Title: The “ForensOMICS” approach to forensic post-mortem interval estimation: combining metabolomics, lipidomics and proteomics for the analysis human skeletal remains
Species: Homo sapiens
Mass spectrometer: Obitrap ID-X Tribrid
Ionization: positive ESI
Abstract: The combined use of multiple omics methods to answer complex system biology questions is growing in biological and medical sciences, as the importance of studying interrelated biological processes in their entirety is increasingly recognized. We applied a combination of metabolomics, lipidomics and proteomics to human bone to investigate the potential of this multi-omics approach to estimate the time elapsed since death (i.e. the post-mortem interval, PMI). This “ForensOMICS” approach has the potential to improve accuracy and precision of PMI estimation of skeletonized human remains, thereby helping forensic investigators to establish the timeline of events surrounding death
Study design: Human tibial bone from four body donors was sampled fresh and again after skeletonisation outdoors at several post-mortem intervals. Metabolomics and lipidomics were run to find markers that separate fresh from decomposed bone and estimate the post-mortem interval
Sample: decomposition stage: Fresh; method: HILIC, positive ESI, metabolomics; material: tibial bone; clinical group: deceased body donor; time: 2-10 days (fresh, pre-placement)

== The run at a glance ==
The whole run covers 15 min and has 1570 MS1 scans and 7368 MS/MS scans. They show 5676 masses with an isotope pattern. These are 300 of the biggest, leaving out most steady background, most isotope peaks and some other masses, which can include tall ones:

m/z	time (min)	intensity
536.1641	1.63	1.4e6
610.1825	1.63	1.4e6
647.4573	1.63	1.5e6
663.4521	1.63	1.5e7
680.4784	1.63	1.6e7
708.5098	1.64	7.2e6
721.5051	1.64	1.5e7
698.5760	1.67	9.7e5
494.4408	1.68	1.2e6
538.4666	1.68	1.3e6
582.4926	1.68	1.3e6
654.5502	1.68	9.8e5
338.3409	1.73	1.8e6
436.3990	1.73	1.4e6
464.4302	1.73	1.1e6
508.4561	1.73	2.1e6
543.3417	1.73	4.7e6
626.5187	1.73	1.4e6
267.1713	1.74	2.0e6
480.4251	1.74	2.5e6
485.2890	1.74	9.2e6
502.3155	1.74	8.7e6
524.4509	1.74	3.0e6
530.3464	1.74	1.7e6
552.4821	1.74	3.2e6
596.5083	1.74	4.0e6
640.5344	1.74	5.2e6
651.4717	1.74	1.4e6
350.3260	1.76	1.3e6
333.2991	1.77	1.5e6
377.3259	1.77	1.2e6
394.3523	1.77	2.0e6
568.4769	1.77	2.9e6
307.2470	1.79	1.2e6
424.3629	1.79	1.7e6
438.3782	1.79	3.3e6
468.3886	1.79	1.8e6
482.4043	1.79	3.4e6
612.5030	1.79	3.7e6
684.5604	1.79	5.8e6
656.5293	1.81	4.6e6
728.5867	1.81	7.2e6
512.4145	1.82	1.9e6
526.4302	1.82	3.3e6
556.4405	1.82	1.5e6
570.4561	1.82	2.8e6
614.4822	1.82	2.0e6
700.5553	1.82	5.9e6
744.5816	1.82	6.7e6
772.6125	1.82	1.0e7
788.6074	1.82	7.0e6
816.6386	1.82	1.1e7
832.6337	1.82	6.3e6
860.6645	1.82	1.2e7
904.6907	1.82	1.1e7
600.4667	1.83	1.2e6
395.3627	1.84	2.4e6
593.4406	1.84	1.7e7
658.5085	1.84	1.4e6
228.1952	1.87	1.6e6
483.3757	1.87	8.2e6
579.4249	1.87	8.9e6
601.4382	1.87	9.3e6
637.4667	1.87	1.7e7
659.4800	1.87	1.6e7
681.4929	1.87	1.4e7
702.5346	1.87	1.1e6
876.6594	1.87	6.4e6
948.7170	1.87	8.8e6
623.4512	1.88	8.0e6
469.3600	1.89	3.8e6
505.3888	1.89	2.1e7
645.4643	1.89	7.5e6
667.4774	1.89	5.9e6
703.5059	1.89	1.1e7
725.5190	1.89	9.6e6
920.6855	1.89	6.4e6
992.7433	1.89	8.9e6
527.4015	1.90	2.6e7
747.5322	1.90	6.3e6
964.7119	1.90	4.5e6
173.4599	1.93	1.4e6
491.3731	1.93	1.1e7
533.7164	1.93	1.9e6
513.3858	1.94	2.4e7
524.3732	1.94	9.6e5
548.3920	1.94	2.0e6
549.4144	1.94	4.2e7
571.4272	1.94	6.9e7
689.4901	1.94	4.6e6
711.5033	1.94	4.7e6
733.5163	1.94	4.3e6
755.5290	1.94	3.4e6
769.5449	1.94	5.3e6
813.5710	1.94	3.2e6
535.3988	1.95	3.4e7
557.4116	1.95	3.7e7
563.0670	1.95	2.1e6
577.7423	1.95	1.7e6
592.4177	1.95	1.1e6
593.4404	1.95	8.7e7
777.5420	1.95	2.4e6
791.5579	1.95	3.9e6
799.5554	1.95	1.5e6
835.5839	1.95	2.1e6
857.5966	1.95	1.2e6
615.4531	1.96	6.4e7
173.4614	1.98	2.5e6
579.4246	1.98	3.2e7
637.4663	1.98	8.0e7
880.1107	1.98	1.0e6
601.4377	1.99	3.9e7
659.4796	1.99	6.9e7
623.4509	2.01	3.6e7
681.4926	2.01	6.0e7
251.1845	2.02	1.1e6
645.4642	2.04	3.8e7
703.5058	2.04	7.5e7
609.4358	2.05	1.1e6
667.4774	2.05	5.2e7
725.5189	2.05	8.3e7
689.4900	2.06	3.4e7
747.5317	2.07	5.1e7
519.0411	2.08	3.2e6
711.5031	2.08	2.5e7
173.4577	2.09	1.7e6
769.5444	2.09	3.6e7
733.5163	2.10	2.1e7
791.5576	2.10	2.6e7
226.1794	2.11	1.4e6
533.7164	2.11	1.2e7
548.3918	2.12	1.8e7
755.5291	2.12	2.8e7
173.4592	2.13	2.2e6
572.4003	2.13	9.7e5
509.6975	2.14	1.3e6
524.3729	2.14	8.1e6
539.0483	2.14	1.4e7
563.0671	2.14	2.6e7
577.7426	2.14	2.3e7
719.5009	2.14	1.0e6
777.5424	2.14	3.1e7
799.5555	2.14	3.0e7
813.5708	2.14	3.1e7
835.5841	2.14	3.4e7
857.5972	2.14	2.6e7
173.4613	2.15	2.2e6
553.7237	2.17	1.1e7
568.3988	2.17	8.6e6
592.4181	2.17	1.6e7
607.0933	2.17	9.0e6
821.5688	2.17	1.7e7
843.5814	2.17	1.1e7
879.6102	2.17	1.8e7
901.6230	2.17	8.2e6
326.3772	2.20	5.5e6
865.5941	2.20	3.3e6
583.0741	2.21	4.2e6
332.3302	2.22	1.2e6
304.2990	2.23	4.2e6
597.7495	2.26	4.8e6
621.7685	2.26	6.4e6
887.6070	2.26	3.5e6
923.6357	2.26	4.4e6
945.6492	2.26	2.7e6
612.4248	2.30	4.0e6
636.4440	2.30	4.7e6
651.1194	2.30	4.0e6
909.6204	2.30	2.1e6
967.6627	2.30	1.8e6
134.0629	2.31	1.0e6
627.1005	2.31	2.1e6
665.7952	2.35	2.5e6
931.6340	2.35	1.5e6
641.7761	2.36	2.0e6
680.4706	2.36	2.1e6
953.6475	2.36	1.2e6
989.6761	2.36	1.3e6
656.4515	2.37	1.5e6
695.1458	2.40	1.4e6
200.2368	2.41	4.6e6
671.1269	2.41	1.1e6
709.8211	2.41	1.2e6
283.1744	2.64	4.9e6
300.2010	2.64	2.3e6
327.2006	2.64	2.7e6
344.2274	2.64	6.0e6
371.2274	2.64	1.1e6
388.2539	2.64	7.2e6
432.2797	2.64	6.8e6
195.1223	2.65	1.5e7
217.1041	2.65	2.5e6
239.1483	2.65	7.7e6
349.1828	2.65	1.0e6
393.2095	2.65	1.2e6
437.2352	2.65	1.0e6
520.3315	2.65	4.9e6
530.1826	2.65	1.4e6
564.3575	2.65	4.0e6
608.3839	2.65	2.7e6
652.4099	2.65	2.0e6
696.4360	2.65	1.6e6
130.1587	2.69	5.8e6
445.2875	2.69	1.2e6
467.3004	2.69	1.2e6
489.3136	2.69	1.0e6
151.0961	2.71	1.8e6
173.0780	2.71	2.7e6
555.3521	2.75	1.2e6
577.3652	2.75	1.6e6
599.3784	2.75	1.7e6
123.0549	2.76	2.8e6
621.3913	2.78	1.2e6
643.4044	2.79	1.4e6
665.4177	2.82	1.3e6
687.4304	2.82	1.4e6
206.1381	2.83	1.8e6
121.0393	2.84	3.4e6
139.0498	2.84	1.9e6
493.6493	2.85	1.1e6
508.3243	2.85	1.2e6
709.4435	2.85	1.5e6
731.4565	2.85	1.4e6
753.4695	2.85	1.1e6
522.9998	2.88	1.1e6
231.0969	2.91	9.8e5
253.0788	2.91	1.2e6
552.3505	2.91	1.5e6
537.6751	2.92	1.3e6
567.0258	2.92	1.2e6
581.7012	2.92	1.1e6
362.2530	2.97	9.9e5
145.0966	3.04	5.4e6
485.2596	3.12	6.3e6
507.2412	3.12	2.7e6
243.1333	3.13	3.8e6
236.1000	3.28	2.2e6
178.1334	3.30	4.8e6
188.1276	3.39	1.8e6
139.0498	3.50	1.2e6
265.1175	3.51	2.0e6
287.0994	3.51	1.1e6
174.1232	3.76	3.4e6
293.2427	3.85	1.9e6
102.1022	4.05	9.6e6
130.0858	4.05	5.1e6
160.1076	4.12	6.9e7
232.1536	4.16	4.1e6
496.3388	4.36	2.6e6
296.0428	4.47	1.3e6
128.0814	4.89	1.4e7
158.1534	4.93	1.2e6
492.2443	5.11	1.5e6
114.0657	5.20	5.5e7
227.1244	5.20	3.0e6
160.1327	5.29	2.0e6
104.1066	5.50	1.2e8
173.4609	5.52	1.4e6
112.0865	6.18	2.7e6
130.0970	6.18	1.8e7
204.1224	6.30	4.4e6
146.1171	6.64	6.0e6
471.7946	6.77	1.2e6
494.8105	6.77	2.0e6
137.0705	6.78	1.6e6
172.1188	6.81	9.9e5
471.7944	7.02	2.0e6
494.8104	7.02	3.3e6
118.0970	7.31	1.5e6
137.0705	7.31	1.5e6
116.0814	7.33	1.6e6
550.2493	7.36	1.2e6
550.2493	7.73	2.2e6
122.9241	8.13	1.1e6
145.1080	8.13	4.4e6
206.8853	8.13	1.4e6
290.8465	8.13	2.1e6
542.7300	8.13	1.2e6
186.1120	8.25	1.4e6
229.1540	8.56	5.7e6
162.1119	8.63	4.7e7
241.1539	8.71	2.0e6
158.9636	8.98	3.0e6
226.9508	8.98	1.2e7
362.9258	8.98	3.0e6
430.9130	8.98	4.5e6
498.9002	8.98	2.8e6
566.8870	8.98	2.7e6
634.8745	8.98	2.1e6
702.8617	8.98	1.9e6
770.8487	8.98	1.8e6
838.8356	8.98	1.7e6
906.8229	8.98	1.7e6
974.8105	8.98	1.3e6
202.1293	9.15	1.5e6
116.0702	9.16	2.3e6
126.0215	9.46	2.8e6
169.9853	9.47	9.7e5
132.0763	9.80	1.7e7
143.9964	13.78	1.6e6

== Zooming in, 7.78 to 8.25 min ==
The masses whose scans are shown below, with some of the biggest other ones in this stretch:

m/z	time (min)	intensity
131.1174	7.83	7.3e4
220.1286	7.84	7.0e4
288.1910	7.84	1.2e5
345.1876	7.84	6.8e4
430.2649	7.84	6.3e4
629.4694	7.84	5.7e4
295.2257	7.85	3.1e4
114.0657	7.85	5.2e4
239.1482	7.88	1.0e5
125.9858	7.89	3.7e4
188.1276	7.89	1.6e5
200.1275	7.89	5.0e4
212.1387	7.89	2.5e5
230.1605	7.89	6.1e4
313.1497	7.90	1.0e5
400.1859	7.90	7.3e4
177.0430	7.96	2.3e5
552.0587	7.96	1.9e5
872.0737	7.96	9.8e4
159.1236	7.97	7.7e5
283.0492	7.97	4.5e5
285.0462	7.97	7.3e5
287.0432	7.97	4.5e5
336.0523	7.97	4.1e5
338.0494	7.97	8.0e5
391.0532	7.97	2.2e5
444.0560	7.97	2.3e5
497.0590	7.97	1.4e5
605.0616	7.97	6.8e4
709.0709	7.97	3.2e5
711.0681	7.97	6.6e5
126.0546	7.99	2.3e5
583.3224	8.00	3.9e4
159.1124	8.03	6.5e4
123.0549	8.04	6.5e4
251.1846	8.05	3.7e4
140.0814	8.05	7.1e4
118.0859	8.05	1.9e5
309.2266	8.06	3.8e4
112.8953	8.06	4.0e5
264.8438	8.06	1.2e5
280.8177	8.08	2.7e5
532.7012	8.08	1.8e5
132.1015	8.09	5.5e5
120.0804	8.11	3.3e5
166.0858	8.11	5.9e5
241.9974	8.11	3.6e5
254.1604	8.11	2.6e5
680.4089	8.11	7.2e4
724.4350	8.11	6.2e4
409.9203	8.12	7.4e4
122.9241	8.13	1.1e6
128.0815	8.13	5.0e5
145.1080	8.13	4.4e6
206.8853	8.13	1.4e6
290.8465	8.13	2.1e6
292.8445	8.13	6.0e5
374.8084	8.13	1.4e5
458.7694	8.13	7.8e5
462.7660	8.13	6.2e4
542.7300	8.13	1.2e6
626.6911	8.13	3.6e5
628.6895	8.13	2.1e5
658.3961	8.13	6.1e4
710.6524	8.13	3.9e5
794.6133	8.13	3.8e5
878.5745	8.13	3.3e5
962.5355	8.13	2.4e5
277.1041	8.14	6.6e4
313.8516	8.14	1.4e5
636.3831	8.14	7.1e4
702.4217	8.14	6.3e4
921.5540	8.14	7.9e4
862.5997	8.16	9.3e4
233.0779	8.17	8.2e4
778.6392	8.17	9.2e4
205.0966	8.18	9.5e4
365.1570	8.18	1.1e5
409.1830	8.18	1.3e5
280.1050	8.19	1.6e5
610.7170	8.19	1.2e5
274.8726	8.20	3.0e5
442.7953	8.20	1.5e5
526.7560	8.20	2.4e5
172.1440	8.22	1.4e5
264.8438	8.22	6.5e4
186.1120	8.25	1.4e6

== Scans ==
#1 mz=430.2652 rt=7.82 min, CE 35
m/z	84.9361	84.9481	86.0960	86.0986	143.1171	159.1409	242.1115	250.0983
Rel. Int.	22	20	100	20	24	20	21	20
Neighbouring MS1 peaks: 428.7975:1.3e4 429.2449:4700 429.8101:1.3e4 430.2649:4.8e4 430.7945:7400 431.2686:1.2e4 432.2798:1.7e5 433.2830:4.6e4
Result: Ion formula probably C19H36N5O6+. A better scan would help confirm this. Estimated probability 0.70.
Assigned peaks:
86.0960: C5H12N+
143.1171: C7H15N2O+
242.1115: C10H16N3O4+

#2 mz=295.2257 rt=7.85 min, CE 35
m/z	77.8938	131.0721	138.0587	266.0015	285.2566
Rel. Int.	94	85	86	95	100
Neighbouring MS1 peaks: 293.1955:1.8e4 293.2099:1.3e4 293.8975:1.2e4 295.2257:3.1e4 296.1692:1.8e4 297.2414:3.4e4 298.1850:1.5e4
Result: Ion formula C18H31O3+; adduct and structure open. A better scan would help confirm this. Much of the strong signal is not assigned to this ion.

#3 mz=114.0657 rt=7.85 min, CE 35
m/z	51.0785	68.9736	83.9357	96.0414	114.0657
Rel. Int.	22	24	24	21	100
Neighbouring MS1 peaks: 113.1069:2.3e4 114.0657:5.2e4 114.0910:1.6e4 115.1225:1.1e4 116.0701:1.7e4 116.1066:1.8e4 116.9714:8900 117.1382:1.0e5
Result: Ion formula probably C4H8N3O+.

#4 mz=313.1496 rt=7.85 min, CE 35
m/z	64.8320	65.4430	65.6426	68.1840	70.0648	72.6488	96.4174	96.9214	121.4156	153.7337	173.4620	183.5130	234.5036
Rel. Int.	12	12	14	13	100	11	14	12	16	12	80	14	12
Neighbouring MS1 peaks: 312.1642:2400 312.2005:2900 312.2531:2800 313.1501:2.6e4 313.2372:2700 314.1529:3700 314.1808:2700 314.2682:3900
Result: Ion formula probably C13H21N4O5+. A better scan would help confirm this. Much of the strong signal is not assigned to this ion.

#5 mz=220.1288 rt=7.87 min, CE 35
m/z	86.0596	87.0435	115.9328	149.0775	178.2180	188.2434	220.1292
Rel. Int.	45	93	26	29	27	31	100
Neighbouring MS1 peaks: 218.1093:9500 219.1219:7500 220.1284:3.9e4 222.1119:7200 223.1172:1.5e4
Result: C8H18N3O4+; most likely C8H17N3O4 as [M+H]+. No structure assigned. A better scan would help confirm this. Estimated probability 0.93.
Assigned peaks:
86.0596: C4H8NO+
87.0435: C4H7O2+
220.1292: C8H18N3O4+ precursor
Candidates for C8H17N3O4 [M+H]+, with the chance of each:
0.17 NC(N)=NCCCC(=O)OCC(O)CO (in silico)
0.04 NC(N)=NCCCC(=O)OC(CO)CO (in silico)
0.79 other

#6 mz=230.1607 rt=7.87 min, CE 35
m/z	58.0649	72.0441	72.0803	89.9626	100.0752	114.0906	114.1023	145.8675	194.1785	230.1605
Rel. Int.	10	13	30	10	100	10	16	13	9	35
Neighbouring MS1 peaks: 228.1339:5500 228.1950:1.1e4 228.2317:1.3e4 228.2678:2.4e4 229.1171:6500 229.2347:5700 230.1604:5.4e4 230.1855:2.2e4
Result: C9H20N5O2+; most likely C9H19N5O2 as [M+H]+. No structure assigned. Estimated probability 0.74.
Assigned peaks:
58.0649: C3H8N+
72.0441: C3H6NO+
72.0803: C4H10N+
100.0752: C5H10NO+
114.0906: C6H12NO+
114.1023: C5H12N3+
230.1605: C9H20N5O2+ precursor
Candidates for C9H19N5O2 [M+H]+, with the chance of each:
0.09 CC(=O)NCC(=O)NCCCCNC(=N)N (in silico)
0.04 CC(NC=O)C(=O)NCCCCNC(=N)N (in silico)
0.03 CCNC(=O)C(=O)NCCCCNC(=N)N (in silico)
0.84 other

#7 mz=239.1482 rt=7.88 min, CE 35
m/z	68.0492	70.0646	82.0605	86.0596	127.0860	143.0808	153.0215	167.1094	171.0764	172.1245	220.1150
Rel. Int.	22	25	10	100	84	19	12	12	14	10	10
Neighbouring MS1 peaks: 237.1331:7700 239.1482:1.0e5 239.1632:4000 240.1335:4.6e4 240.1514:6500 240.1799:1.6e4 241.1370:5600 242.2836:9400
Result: No confident match or formula.

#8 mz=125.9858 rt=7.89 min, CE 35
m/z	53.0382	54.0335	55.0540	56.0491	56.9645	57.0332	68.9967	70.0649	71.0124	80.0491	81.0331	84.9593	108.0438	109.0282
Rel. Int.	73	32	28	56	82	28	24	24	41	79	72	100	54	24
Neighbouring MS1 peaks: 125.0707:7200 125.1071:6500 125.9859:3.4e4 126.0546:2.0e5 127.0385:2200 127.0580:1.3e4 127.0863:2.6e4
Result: Unassigned. The spectrum may be mixed.

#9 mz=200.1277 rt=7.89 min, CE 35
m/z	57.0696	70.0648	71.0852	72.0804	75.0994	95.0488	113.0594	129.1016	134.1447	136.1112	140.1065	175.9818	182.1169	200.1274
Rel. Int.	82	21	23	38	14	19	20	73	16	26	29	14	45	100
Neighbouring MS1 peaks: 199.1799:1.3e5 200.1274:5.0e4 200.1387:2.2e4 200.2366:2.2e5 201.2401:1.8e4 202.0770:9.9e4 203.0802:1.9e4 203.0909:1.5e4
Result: Ion formula C10H18NO3+; adduct and structure open. Estimated probability 0.99.
Assigned peaks:
57.0696: C4H9+
70.0648: C4H8N+
71.0852: C5H11+
72.0804: C4H10N+
95.0488: C6H7O+
113.0594: C6H9O2+ (C4H9NO lost)
136.1112: C9H14N+ (CH2O2 + H2O lost)
140.1065: C8H14NO+ (C2H4O2 lost)
182.1169: C10H16NO2+ (H2O lost)
200.1274: C10H18NO3+ precursor

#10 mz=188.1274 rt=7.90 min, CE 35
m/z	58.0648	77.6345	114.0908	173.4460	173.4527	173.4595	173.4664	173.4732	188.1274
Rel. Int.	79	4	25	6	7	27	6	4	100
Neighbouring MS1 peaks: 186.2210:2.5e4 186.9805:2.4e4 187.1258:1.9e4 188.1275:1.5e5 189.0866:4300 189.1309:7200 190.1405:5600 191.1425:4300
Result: Ion formula C9H18NO3+; adduct and structure open. Estimated probability 0.99.
Assigned peaks:
58.0648: C3H8N+
114.0908: C6H12NO+ (C3H6O2 lost)
188.1274: C9H18NO3+ precursor

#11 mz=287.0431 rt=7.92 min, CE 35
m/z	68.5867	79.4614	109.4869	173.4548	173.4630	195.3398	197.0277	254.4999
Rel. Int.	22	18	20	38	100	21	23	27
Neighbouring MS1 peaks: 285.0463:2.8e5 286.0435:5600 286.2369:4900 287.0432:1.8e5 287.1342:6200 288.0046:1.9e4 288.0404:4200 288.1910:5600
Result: Ion formula probably C10H13N4O2S2+. The selected precursor is its M+2 isotope peak.

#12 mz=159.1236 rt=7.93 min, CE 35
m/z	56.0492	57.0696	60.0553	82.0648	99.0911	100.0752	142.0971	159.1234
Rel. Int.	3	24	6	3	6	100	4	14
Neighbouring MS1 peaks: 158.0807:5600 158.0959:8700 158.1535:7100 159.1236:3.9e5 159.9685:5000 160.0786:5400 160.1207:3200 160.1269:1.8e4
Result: C6H15N4O+; most likely C6H14N4O as [M+H]+. No structure assigned. Estimated probability 0.99.
Assigned peaks:
57.0696: C4H9+
99.0911: C5H11N2+ (CH4N2O lost)
100.0752: C5H10NO+ (CH5N3 lost)
159.1234: C6H15N4O+ precursor

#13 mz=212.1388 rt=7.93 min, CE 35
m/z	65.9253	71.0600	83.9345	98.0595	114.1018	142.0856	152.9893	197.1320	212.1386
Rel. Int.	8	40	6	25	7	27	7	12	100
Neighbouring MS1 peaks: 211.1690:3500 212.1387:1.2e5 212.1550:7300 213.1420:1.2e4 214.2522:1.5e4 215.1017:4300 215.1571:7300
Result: Ion formula C10H18N3O2+; adduct and structure open. Estimated probability 1.00.
Assigned peaks:
71.0600: C3H7N2+
98.0595: C5H8NO+
114.1018: C5H12N3+ (C5H6O2 lost)
142.0856: C7H12NO2+ (C3H6N2 lost)
212.1386: C10H18N3O2+ precursor

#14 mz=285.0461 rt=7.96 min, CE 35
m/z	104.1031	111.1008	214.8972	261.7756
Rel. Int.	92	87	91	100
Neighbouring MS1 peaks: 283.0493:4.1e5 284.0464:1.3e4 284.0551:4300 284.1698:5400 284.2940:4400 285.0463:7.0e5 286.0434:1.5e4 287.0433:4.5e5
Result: Ion formula probably C10H13N4O2S2+. A better scan would help confirm this. Much of the strong signal is not assigned to this ion.

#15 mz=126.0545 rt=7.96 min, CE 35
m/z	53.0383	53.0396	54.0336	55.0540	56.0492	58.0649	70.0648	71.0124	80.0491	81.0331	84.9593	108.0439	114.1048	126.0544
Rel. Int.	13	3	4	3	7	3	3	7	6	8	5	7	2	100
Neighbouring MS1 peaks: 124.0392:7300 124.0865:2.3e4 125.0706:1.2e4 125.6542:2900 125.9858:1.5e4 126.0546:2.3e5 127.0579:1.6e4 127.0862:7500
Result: C6H8NO2+; most likely C6H7NO2 as [M+H]+. No structure assigned. Estimated probability 0.76.
Assigned peaks:
53.0383: C4H5+ (C2H3NO2 lost)
54.0336: C3H4N+ (C3H4O2 lost)
55.0540: C4H7+ (C2HNO2 lost)
56.0492: C3H6N+ (C3H2O2 lost)
70.0648: C4H8N+ (C2O2 lost)
71.0124: C3H3O2+ (C3H5N lost)
80.0491: C5H6N+ (CH2O2 lost)
81.0331: C5H5O+ (CH3NO lost)
108.0439: C6H6NO+ (H2O lost)
126.0544: C6H8NO2+ precursor
Candidates for C6H7NO2 [M+H]+, with the chance of each:
0.05 2-methyl-4H-1,4-oxazepin-5-one, CC1=CNC(=O)C=CO1
0.04 5-hydroxy-2-methyl-3H-pyridin-4-one, CC1=NC=C(O)C(=O)C1
0.03 5-hydroxy-6-methyl-3H-pyridin-4-one, CC1=C(O)C(=O)CC=N1
0.88 other

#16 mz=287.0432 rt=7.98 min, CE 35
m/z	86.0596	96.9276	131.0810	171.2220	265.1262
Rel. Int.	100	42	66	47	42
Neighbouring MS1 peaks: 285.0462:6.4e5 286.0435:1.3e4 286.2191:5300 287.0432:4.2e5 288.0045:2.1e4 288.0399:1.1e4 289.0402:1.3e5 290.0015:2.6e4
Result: Ion formula probably C10H13N4O2S2+. The selected precursor is its M+2 isotope peak.

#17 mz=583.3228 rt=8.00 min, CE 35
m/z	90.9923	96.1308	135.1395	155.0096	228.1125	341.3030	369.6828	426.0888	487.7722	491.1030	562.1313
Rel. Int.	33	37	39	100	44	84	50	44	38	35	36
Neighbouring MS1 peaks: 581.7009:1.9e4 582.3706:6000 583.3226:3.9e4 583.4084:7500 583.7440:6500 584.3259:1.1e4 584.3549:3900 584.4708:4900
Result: Ion formula probably C27H52O11P+. A better scan would help confirm this. Much of the strong signal is not assigned to this ion.

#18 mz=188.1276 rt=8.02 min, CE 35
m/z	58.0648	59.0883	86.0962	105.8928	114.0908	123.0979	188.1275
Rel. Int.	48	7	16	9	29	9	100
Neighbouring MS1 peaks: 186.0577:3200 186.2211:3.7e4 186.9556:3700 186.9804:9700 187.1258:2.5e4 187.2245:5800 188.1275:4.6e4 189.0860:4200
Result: Ion formula C9H18NO3+; adduct and structure open. Estimated probability 0.99.
Assigned peaks:
58.0648: C3H8N+
86.0962: C5H12N+
114.0908: C6H12NO+ (C3H6O2 lost)
188.1275: C9H18NO3+ precursor
Candidates for C9H18NO3 [M]+, with the chance of each:
0.22 (4,4-dimethylmorpholin-4-ium-2-yl) propanoate, CCC(=O)OC1C[N+](C)(C)CCO1
0.78 other

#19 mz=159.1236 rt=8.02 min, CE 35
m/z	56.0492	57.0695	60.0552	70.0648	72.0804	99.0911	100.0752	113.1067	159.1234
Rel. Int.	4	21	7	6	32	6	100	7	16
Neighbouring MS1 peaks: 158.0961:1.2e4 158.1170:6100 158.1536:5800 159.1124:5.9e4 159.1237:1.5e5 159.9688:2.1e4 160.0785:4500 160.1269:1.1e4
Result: C6H15N4O+; most likely C6H14N4O as [M+H]+. No structure assigned. Estimated probability 0.96.
Assigned peaks:
56.0492: C3H6N+
57.0695: C4H9+
70.0648: C4H8N+ (C2H7N3O lost)
72.0804: C4H10N+ (C2H5N3O lost)
99.0911: C5H11N2+ (CH4N2O lost)
100.0752: C5H10NO+ (CH5N3 lost)
159.1234: C6H15N4O+ precursor

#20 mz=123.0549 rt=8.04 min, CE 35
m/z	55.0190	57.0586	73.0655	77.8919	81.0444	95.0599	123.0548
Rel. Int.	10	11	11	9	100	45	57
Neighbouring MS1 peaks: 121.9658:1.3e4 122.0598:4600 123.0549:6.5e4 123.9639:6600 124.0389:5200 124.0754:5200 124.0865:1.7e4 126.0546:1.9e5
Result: [M+H]+ of C6H6N2O; best candidate, uncertain: 2-Acetylpyrazine, CC(=O)c1cnccn1. Estimated probability 0.61.
Assigned peaks:
81.0444: C4H5N2+ (C2H2O lost)
95.0599: C5H7N2+ (CO lost)
123.0548: C6H7N2O+ precursor
Candidates for C6H6N2O [M+H]+, with the chance of each:
0.61 2-Acetylpyrazine, CC(=O)c1cnccn1
0.39 other

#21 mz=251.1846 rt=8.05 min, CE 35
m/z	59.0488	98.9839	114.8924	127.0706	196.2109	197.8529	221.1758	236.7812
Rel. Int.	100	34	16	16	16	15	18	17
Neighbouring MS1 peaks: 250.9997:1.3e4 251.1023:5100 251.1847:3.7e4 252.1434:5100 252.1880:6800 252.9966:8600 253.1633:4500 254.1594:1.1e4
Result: Ion formula probably C12H27O5+. A better scan would help confirm this.

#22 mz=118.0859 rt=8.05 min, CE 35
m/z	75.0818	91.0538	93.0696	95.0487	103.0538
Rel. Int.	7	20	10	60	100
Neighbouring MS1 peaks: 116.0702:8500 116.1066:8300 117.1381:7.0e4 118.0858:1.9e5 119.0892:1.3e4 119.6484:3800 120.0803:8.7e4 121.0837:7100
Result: Ion formula C5H12NO2+; adduct and structure open. Much of the strong signal is not assigned to this ion.

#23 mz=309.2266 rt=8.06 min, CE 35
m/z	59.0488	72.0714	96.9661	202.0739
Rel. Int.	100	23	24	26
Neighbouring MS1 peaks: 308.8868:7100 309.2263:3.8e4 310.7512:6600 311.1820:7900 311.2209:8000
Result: [M+H]+ of C15H32O6; best candidate, uncertain: PPG (5), CC(O)COC(C)COC(C)COC(C)COC(C)CO. A better scan would help confirm this. Estimated probability 0.55.
Assigned peaks:
59.0488: C3H7O+
Candidates for C15H32O6 [M+H]+, with the chance of each:
0.55 PPG (5), CC(O)COC(C)COC(C)COC(C)COC(C)CO
0.45 other

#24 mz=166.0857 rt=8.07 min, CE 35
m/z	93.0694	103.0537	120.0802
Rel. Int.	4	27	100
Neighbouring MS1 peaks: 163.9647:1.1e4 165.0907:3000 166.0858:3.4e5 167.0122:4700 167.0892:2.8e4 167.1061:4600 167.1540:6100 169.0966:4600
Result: [M+H]+, C9H11NO2, NC(Cc1ccccc1)C(=O)O, Phenylalanine [level 2].
Assigned peaks:
93.0694: C7H9+ (C2H3NO2 lost)
103.0537: C8H7+ (CH5NO2 lost)
120.0802: C8H10N+ (CH2O2 lost)

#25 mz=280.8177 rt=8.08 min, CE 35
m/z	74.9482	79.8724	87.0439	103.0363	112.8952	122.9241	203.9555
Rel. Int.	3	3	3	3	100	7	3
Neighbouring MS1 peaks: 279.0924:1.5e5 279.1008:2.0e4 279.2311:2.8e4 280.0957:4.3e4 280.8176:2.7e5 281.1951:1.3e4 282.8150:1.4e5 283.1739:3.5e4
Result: Reads as inorganic or metal-containing ion. Estimated probability 0.65.

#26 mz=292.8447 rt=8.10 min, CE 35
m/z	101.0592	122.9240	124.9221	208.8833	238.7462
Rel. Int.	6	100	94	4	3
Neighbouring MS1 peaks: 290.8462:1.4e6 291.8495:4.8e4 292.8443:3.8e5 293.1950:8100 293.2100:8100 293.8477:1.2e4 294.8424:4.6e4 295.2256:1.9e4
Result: Reads as inorganic or metal-containing ion. Estimated probability 0.80.

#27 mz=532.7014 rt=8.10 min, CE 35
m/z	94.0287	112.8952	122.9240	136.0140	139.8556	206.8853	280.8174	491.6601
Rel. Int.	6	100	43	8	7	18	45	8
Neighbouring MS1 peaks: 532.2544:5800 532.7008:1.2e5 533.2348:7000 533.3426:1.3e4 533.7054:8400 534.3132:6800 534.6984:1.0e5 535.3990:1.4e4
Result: Reads as inorganic or metal-containing ion. Estimated probability 0.80.

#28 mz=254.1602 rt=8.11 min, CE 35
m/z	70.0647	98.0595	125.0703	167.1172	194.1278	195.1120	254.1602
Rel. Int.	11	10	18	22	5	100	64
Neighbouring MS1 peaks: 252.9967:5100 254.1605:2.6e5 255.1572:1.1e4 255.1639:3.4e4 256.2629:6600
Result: [M+H]+ of C11H19N5O2; a weak lead is Verpacamide A, NC(N)=NCCCC1NC(=O)C2CCCN2C1=O or something close to it. Estimated probability 0.59. Class: Carboxylic acids and derivatives.
Assigned peaks:
70.0647: C4H8N+
98.0595: C5H8NO+
125.0703: C6H9N2O+
167.1172: C9H15N2O+ (C2H5N3O lost)
194.1278: C10H16N3O+ (CH4N2O lost)
195.1120: C10H15N2O2+ (CH5N3 lost)
254.1602: C11H20N5O2+ precursor

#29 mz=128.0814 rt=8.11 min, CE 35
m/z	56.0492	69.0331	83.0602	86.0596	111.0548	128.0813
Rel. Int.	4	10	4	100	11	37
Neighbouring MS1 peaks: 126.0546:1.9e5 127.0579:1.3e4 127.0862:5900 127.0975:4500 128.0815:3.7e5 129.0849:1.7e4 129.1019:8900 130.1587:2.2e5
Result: Ion formula C5H10N3O+; adduct and structure open. Estimated probability 1.00.
Assigned peaks:
69.0331: C4H5O+ (CH5N3 lost)
86.0596: C4H8NO+ (CH2N2 lost)
111.0548: C5H7N2O+ (NH3 lost)
128.0813: C5H10N3O+ precursor

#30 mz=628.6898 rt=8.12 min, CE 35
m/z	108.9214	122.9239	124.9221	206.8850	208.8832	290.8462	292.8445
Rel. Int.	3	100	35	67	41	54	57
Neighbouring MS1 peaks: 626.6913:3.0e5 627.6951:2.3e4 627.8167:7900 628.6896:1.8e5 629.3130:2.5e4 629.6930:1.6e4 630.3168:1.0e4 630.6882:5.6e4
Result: Reads as inorganic or metal-containing ion. Estimated probability 0.80.

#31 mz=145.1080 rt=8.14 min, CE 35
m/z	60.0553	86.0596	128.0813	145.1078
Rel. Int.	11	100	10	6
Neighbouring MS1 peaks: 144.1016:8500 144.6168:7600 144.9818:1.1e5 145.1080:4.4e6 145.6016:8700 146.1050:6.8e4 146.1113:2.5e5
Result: [M+H]+ of C5H12N4O, probably 4-guanidinobutanamide, NC(=O)CCCN=C(N)N. Estimated probability 0.82.
Assigned peaks:
86.0596: C4H8NO+ (*CCCC(N)=O)
128.0813: C5H10N3O+ (NH3 lost)
145.1078: C5H13N4O+ precursor
Candidates for C5H12N4O [M+H]+, with the chance of each:
0.82 4-guanidinobutanamide, NC(=O)CCCN=C(N)N
0.18 other

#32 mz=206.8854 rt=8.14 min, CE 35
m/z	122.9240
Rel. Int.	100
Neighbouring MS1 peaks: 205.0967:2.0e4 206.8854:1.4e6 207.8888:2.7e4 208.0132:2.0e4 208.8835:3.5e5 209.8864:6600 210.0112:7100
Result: Reads as inorganic or metal-containing ion. Estimated probability 0.65.

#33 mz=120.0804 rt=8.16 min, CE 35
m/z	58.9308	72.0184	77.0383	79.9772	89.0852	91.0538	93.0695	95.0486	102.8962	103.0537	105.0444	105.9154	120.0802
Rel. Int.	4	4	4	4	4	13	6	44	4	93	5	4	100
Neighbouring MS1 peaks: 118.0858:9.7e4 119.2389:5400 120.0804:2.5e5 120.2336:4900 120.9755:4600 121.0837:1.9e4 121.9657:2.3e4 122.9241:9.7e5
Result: Elutes with scan 24, which has this ion among its fragments, so it may be a piece broken off in the ion source. Without that clue: Ion formula C8H10N+; adduct and structure open. May be an in-source fragment. Estimated probability 1.00.
Assigned peaks:
77.0383: C6H5+ (C2H5N lost)
91.0538: C7H7+ (CH3N lost)
93.0695: C7H9+ (HCN lost)
103.0537: C8H7+ (NH3 lost)
120.0802: C8H10N+ precursor

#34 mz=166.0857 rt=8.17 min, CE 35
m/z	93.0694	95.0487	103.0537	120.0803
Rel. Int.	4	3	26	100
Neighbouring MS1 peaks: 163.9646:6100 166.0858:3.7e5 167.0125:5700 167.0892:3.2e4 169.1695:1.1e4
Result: Putatively Phenylalanine (C9H11NO2, [M+H]+): NC(Cc1ccccc1)C(=O)O. Class: Organic acids and derivatives / Carboxylic acids and derivatives.
Assigned peaks:
93.0694: C7H9+ (C2H3NO2 lost)
95.0487: C6H7O+ (C3H5NO lost)
103.0537: C8H7+ (CH5NO2 lost)
120.0803: C8H10N+ (CH2O2 lost)

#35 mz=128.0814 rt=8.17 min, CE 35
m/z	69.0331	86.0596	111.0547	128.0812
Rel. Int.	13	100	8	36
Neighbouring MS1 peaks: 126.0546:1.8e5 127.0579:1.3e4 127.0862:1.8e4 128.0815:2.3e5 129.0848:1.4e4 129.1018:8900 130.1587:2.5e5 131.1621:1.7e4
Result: Appears at about the same time as scan 31, and together they fit one molecule, C5H12N4O, as [M+H]+ there and [M+H-NH3]+ here. So this ion is probably C5H10N3O+.
Assigned peaks:
69.0331: C4H5O+ (CH5N3 lost)
86.0596: C4H8NO+ (CH2N2 lost)
111.0547: C5H7N2O+ (NH3 lost)
128.0812: C5H10N3O+ precursor
Candidates, with the chance of each:
0.07 4-guanidinobutanoic acid, NC(N)=NCCCC(=O)O as [M+H-H2O]+
0.04 NC1=NCCCC(=O)N1 as [M+H]+ (in silico)
0.89 other

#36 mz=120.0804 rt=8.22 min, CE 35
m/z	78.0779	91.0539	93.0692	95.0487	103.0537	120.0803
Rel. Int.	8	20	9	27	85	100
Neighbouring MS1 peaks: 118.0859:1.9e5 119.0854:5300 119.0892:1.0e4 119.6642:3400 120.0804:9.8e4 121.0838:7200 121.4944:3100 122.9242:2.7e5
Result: Comes out with scan 24, whose fragments include this mass, so it may be a piece broken off in the ion source. From this scan alone: Ion formula C8H10N+; adduct and structure open. May be an in-source fragment. Estimated probability 1.00.
Assigned peaks:
91.0539: C7H7+ (CH3N lost)
93.0692: C7H9+ (HCN lost)
103.0537: C8H7+ (NH3 lost)
120.0803: C8H10N+ precursor

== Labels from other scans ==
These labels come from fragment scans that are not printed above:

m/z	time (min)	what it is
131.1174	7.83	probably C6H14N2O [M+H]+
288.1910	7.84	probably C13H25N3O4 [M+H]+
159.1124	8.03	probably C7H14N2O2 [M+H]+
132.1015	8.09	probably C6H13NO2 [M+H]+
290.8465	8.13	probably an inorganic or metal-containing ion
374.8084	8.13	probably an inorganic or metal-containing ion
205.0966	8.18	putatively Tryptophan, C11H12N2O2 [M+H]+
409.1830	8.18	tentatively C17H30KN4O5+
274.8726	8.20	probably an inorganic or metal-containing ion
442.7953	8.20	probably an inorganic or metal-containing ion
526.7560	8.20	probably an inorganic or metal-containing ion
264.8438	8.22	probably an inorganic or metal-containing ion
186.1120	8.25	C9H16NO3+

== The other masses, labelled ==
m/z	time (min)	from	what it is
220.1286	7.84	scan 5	probably C8H17N3O4 [M+H]+
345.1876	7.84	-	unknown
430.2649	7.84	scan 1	tentatively C19H36N5O6+
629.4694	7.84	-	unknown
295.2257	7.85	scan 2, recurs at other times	probably C18H31O3+ (the spectrum may be mixed) (perhaps background, or a peak's tail)
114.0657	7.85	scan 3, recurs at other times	tentatively C4H8N3O+ (perhaps background, or a peak's tail)
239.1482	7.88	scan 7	unknown
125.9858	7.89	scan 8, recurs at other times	unknown (perhaps background, or a peak's tail)
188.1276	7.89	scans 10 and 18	C9H18NO3+
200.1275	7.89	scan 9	C10H18NO3+
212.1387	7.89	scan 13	C10H18N3O2+
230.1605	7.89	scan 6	probably C9H19N5O2 [M+H]+
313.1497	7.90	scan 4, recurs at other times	tentatively C13H21N4O5+ (the spectrum may be mixed) (perhaps background, or a peak's tail)
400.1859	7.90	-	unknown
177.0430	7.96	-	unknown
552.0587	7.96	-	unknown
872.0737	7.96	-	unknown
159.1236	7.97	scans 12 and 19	probably C6H14N4O [M+H]+
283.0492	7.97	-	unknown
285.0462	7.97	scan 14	tentatively C10H13N4O2S2+ (the spectrum may be mixed)
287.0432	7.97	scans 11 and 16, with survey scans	probably an isotope peak of 285.0462
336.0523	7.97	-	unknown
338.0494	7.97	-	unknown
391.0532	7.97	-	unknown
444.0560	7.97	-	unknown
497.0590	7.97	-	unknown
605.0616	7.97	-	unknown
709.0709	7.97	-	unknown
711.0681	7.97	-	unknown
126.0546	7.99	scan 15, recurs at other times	probably C6H7NO2 [M+H]+ (perhaps background, or a peak's tail)
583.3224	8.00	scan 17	tentatively C27H52O11P+ (the spectrum may be mixed)
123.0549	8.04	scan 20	tentatively 2-Acetylpyrazine, C6H6N2O [M+H]+
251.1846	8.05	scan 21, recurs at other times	tentatively C12H27O5+ (perhaps background, or a peak's tail)
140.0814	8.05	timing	probably [M+NH4]+ of the molecule that gives 123.0549 (tentatively 2-Acetylpyrazine)
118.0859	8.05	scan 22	probably C5H12NO2+ (the spectrum may be mixed)
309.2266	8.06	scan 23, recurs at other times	tentatively PPG (5), C15H32O6 [M+H]+, usually a lab contaminant (perhaps background, or a peak's tail)
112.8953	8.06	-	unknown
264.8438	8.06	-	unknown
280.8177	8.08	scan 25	probably an inorganic or metal-containing ion
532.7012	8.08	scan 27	probably an inorganic or metal-containing ion
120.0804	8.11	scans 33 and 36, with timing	C8H10N+, probably an in-source fragment of the molecule that gives 166.0858 (putatively Phenylalanine)
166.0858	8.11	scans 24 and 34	putatively Phenylalanine, C9H11NO2 [M+H]+
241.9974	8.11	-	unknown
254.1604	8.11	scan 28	tentatively Verpacamide A or an isomer, C11H19N5O2 [M+H]+
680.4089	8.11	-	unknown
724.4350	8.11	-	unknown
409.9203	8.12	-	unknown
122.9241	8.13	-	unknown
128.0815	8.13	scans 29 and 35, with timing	probably [M+H-NH3]+ of the molecule that gives 145.1080 (likely 4-guanidinobutanamide)
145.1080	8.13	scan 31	likely 4-guanidinobutanamide, C5H12N4O [M+H]+
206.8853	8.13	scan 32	probably an inorganic or metal-containing ion
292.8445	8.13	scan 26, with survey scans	probably an isotope peak of 290.8465
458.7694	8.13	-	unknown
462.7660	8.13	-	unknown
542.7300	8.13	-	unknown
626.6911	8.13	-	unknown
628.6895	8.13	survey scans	probably an isotope peak of 626.6911
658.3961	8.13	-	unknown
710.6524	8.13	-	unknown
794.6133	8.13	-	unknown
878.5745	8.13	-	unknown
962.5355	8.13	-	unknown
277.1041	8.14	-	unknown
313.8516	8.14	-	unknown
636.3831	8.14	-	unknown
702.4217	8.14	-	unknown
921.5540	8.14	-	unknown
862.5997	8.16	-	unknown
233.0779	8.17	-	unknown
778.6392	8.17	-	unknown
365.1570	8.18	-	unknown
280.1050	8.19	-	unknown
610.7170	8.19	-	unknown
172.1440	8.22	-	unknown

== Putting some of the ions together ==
- At 8.04 min, 2 masses probably come from one molecule, tentatively 2-Acetylpyrazine (C6H6N2O): 123.0549 [M+H]+ and 140.0814 [M+NH4]+.
- At 8.11 min, 2 masses probably come from one molecule, putatively Phenylalanine (C9H11NO2): 166.0858 [M+H]+ and 120.0804 fragment.
- At 8.13 min, 2 masses probably come from one molecule, likely 4-guanidinobutanamide (C5H12N4O): 145.1080 [M+H]+ and 128.0815 [M+H-NH3]+.